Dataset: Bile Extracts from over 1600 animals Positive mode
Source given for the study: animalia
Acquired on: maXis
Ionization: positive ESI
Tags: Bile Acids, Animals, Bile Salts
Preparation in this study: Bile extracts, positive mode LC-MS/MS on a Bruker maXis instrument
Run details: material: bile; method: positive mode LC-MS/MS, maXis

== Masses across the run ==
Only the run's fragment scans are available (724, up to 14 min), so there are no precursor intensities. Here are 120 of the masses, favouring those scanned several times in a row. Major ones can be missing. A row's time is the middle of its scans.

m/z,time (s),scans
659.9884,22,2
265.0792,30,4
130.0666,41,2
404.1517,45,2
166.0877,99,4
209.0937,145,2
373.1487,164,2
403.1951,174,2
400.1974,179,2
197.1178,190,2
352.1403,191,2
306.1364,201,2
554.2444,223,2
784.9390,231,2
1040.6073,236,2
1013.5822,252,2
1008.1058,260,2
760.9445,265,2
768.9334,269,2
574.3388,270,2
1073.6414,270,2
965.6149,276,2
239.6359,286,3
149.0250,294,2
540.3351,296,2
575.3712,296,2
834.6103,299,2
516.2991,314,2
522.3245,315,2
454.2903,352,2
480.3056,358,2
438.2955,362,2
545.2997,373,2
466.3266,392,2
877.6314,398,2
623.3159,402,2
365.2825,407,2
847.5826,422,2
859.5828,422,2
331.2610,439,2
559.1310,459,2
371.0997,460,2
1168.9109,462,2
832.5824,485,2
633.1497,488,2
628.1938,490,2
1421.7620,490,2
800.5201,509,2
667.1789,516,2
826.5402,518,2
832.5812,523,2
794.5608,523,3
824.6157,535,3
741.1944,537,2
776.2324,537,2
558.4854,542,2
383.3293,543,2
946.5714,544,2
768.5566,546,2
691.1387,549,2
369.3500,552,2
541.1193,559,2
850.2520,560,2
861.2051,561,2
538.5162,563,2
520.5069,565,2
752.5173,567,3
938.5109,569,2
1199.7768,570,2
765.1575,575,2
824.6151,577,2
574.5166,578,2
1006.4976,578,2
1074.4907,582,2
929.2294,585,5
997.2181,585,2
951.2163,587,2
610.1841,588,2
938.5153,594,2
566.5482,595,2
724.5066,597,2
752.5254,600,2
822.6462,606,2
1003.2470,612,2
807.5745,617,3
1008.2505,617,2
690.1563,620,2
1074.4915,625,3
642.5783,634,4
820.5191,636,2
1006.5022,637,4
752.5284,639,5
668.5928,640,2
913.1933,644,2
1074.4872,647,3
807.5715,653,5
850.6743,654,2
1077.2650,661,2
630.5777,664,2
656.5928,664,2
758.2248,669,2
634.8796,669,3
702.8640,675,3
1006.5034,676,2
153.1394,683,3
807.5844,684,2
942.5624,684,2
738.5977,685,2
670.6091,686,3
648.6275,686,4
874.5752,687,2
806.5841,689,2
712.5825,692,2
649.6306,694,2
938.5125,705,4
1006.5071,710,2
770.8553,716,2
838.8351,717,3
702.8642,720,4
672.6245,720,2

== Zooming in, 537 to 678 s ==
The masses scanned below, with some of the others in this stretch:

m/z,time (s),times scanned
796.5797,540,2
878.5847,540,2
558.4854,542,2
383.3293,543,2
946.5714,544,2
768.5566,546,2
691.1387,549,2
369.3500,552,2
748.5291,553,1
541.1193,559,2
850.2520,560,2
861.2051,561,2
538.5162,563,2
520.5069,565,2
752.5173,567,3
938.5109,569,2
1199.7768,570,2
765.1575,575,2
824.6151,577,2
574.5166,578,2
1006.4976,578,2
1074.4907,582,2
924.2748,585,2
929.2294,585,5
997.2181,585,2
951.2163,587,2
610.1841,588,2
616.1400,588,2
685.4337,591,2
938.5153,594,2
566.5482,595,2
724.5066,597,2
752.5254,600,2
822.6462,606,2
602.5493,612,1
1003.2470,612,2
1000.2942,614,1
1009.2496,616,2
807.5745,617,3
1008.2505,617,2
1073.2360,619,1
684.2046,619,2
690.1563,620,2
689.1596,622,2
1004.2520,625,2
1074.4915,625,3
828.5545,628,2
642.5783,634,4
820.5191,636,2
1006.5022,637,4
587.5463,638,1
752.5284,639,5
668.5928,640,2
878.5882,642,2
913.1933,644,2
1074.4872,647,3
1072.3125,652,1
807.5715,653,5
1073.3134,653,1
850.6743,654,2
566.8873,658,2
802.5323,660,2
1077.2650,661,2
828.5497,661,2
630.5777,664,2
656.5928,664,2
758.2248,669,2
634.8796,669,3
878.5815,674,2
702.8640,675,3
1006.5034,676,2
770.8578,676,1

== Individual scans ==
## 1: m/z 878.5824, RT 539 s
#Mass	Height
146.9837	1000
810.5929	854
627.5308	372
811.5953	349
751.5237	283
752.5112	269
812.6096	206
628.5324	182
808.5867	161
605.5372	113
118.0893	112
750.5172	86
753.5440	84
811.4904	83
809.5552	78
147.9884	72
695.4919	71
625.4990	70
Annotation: Ion formula probably C47H86NNaO10P+. This ion alone may not settle the call. Estimated probability 0.59.
Peak assignments: 146.9837 = C4H4O4P+; 751.5237 = C41H77NaO8P+

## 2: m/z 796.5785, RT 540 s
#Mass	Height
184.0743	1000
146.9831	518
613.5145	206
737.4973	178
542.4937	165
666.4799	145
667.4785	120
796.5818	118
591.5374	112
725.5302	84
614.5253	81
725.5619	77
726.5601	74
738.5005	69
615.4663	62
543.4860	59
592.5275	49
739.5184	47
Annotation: Ion formula probably C45H83NO8P+. Estimated probability 0.76.
Peak assignments: 184.0743 = C5H15NO4P+; 542.4937 = C36H64NO2+; 591.5374 = C38H71O4+; 614.5253 = C36H73NO4P+; 666.4799 = C42H67O4P+•; 725.5302 = C45H74O5P+; 796.5818 = C45H83NO8P+ precursor

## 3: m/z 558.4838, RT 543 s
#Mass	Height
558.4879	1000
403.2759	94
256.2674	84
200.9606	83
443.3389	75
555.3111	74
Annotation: Ion formula probably C36H64NO3+. A better scan would help confirm this.

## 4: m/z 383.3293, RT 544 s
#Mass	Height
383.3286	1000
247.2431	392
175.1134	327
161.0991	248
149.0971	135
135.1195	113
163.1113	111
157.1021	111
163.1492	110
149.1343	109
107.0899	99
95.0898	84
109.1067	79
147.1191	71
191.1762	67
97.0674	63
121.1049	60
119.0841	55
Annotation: By mass alone: 163.1492 C12H19+, 157.1021 C12H13+, 149.0971 C10H13O+.

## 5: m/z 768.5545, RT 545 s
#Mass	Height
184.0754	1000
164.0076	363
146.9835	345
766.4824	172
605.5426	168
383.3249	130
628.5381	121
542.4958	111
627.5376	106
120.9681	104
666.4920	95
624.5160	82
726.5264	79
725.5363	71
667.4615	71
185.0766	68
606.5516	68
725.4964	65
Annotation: Ion formula probably C43H79NO8P+. Estimated probability 0.80.
Peak assignments: 120.9681 = C2H2O4P+; 146.9835 = C4H4O4P+; 184.0754 = C12H10NO+; 542.4958 = C36H64NO2+; 624.5160 = C37H71NO4P+; 627.5376 = C41H71O4+

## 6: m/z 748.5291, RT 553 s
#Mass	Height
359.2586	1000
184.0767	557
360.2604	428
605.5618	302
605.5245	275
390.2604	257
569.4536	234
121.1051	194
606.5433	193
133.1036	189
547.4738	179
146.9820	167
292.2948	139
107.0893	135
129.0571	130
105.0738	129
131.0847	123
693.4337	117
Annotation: Tentatively the lipid PE O-38:6;O (C43H76NO8P, [M+H-H2O]+). Estimated probability 0.56.
Peak assignments: 129.0571 = C9H7N+•; 184.0767 = C12H10NO+; 359.2586 = C23H35O3+; 547.4738 = C35H63O4+

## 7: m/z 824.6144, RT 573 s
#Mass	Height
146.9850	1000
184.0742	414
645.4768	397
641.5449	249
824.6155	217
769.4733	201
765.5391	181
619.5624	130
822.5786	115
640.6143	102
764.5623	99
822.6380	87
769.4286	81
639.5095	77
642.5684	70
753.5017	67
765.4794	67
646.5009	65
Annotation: Ion C47H87NO8P+, likely [M+H]+ of C47H86NO8P; structure open. Estimated probability 0.82.
Peak assignments: 146.9850 = C4H4O4P+; 184.0742 = C5H15NO4P+; 646.5009 = C39H69NO4P+; 764.5623 = C44H79NO7P+ (C3H8O lost); 824.6155 = C47H87NO8P+ precursor

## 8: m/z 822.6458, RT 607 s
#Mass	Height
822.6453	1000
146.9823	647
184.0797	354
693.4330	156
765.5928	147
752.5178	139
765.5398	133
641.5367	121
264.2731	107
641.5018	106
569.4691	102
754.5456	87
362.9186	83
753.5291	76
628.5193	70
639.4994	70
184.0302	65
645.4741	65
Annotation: Ion formula probably C46H89NNaO9+. A better scan would help confirm this.

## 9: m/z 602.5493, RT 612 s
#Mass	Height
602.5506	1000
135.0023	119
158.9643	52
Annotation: The ion is C37H73NNaO3+. This ion alone may not settle the call.

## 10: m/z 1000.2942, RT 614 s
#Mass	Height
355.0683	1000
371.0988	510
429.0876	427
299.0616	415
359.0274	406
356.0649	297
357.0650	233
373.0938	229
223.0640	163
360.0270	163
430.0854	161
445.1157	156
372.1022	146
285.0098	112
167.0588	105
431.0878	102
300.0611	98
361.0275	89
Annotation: Likely siloxane background ion. Estimated probability 0.95.

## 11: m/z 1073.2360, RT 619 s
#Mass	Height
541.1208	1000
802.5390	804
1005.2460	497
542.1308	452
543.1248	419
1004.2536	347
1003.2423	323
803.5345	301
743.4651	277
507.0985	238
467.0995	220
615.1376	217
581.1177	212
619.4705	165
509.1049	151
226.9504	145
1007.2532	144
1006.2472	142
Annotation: Ion formula probably C48H49O28+. Some main peaks are unassigned, so the spectrum may be mixed.

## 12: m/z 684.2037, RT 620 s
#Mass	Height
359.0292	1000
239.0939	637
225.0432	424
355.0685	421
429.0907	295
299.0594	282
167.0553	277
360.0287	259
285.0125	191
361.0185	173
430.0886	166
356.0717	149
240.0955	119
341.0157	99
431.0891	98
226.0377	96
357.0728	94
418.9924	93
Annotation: Likely siloxane background ion. Estimated probability 0.95.

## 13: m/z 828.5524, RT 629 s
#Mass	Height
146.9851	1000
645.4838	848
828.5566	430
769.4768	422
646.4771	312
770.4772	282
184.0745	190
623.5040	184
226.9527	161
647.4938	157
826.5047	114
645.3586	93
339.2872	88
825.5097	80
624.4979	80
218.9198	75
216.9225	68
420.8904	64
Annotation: Tentatively the lipid PC 40:9 (C48H78NO8P, [M+H]+). Estimated probability 0.58.
Peak assignments: 146.9851 = C4H4O4P+; 184.0745 = C5H15NO4P+; 645.3586 = C36H54O8P+; 770.4772 = C44H69NO8P+ (C4H10 lost); 828.5566 = C48H79NO8P+ precursor

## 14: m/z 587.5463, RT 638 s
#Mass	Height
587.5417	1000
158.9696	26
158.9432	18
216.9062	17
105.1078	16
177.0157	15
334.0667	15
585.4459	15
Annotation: Likely inorganic or metal-containing ion. A better scan would help confirm this. Estimated probability 0.78.

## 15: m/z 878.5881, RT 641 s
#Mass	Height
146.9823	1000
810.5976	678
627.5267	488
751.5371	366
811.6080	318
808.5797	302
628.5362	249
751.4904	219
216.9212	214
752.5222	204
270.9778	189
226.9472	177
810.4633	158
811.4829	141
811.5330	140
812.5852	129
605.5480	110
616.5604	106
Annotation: Ion formula probably C47H86NNaO10P+. This ion alone may not settle the call. Estimated probability 0.71.
Peak assignments: 146.9823 = C2H5NaO4P+; 226.9472 = C3H2NO9P+•; 808.5797 = C44H84NNaO8P+ (C3H2O2 lost); 811.6080 = C46H86NO8P+•

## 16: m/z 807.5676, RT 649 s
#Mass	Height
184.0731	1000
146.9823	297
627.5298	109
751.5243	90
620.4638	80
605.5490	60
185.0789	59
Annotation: Tentatively the lipid PC 38:6 (C46H80NO8P, [M+H]+). What was isolated is the M+1 isotope of that ion. Estimated probability 0.68.

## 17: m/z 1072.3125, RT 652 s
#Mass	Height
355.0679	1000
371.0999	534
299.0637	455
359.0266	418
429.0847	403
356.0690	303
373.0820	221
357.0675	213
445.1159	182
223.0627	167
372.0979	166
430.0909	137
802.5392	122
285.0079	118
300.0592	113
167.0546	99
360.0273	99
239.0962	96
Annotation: Likely siloxane background ion. Estimated probability 0.95.

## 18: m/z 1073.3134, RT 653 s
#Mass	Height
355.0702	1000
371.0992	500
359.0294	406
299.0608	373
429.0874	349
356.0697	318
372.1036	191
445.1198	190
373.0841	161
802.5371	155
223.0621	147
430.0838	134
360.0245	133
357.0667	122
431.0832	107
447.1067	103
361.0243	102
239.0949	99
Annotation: Likely siloxane background ion. Estimated probability 0.95.

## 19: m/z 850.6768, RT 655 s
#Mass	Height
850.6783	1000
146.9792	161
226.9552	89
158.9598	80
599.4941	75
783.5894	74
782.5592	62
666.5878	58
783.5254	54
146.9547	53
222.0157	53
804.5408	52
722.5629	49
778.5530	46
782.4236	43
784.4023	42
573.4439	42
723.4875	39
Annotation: Ion formula probably C48H93NNaO9+. This ion alone may not settle the call.

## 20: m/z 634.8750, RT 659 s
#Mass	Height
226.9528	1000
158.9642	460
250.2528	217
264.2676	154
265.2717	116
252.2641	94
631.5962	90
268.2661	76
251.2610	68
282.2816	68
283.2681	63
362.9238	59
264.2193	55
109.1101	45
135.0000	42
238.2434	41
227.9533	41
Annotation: Likely salt cluster ion. A better scan would help confirm this. Estimated probability 0.78.

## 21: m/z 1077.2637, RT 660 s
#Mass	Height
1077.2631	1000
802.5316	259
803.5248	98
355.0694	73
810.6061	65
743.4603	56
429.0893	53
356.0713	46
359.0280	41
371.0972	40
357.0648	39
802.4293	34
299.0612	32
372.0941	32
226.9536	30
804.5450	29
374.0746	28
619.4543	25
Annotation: Likely siloxane background ion. A better scan would help confirm this. Estimated probability 0.93.

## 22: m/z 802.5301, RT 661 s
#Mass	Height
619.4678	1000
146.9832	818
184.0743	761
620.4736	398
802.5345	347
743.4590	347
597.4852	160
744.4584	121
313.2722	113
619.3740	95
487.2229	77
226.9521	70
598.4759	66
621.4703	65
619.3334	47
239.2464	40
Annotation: Ion C44H78NNaO8P+, likely [M+Na]+ of C44H78NO8P; structure open. Estimated probability 0.93.
Peak assignments: 146.9832 = C2H5NaO4P+; 487.2229 = C25H37NaO6P+; 743.4590 = C41H69NaO8P+ (C3H9N lost); 744.4584 = C40H68NNaO8P+ (C4H10 lost); 802.5345 = C44H78NNaO8P+ precursor

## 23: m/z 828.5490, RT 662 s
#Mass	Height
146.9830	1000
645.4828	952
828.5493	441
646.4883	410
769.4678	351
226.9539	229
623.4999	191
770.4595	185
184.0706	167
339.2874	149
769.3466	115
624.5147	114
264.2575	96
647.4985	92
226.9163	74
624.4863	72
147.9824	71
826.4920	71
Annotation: Ion C46H80NNaO8P+, likely [M+Na]+ of C46H80NO8P; structure open. Estimated probability 0.76. Likely class: Glycerophospholipids.
Peak assignments: 146.9830 = C2H5NaO4P+; 339.2874 = C19H40NaO3+; 828.5493 = C46H80NNaO8P+ precursor

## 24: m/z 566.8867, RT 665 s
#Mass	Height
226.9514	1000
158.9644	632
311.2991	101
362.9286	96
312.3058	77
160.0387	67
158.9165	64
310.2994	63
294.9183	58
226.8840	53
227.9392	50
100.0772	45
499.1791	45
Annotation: Likely salt cluster ion. Estimated probability 0.80.

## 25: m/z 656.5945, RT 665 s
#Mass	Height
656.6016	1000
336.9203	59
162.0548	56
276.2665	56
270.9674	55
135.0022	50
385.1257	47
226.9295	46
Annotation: Ion formula probably C41H79NNaO3+. This ion alone may not settle the call.

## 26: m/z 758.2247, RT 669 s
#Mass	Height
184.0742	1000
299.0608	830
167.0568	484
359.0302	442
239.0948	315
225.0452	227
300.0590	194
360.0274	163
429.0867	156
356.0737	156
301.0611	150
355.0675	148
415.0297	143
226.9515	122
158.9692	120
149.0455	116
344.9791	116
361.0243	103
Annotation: Likely siloxane background ion. Estimated probability 0.95.

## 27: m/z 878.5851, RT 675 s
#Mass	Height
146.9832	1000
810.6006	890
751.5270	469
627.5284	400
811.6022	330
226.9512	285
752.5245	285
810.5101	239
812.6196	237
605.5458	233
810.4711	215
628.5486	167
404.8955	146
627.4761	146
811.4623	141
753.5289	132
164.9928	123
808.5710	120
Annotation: Ion formula probably C47H86NNaO10P+. This ion alone may not settle the call. Estimated probability 0.58.
Peak assignments: 146.9832 = C2H5NaO4P+; 164.9928 = C2H7NaO5P+

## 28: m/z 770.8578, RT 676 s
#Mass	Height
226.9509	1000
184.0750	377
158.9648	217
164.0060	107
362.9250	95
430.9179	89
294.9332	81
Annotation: Probably not a sample metabolite as such: salt cluster ion, C11H7O18F6Na10+. Estimated probability 0.90.

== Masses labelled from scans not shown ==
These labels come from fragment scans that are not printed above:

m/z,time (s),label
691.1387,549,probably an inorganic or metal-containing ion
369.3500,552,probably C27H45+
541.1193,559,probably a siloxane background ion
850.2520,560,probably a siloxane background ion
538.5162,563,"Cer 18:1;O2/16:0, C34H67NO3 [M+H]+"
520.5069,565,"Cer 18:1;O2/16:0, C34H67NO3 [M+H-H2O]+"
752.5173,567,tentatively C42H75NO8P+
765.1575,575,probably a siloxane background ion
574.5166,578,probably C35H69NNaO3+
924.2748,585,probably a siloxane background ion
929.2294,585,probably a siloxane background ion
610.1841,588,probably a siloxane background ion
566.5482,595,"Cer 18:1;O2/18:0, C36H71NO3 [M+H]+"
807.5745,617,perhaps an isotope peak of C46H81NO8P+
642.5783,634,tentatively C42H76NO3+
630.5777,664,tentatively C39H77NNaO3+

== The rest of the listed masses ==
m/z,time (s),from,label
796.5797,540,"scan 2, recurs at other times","tentatively C45H83NO8P+ (perhaps background, or a peak's tail)"
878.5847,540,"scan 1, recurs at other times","tentatively C47H86NNaO10P+ (perhaps background, or a peak's tail)"
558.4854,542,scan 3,tentatively C36H64NO3+
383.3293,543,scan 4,not assigned
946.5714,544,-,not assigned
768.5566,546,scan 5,tentatively C43H79NO8P+
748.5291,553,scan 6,"tentatively PE O-38:6;O, C43H76NO8P [M+H-H2O]+"
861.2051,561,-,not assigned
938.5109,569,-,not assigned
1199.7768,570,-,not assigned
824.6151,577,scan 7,probably C47H86NO8P [M+H]+
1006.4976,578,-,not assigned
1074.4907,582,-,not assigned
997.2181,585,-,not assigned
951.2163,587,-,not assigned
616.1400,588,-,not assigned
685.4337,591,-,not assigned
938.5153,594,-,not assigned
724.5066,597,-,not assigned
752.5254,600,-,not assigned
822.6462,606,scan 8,tentatively C46H89NNaO9+
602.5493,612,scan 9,probably C37H73NNaO3+
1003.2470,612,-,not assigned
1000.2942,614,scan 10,probably a siloxane background ion
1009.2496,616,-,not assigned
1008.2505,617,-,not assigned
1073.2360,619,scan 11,tentatively C48H49O28+ (the spectrum may be mixed)
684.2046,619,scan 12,probably a siloxane background ion
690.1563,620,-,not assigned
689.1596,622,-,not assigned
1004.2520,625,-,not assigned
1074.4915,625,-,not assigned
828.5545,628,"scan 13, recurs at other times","tentatively PC 40:9, C48H78NO8P [M+H]+ (perhaps background, or a peak's tail)"
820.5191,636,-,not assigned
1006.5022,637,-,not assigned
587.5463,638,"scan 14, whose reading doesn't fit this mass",not assigned
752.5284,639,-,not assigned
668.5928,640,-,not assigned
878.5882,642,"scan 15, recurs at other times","tentatively C47H86NNaO10P+ (perhaps background, or a peak's tail)"
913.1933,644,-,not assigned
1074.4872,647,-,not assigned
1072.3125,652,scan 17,probably a siloxane background ion
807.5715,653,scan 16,perhaps an isotope peak of C46H81NO8P+
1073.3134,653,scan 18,probably a siloxane background ion
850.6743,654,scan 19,tentatively C48H93NNaO9+
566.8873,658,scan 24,probably a salt cluster ion
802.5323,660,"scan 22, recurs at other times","probably C44H78NO8P [M+Na]+ (perhaps background, or a peak's tail)"
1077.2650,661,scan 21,probably a siloxane background ion
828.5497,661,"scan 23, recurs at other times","probably C46H80NO8P [M+Na]+ (perhaps background, or a peak's tail)"
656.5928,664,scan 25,tentatively C41H79NNaO3+
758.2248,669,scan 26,probably a siloxane background ion
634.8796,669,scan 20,probably a salt cluster ion
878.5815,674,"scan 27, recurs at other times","tentatively C47H86NNaO10P+ (perhaps background, or a peak's tail)"
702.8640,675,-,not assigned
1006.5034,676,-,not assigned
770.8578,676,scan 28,probably a salt cluster ion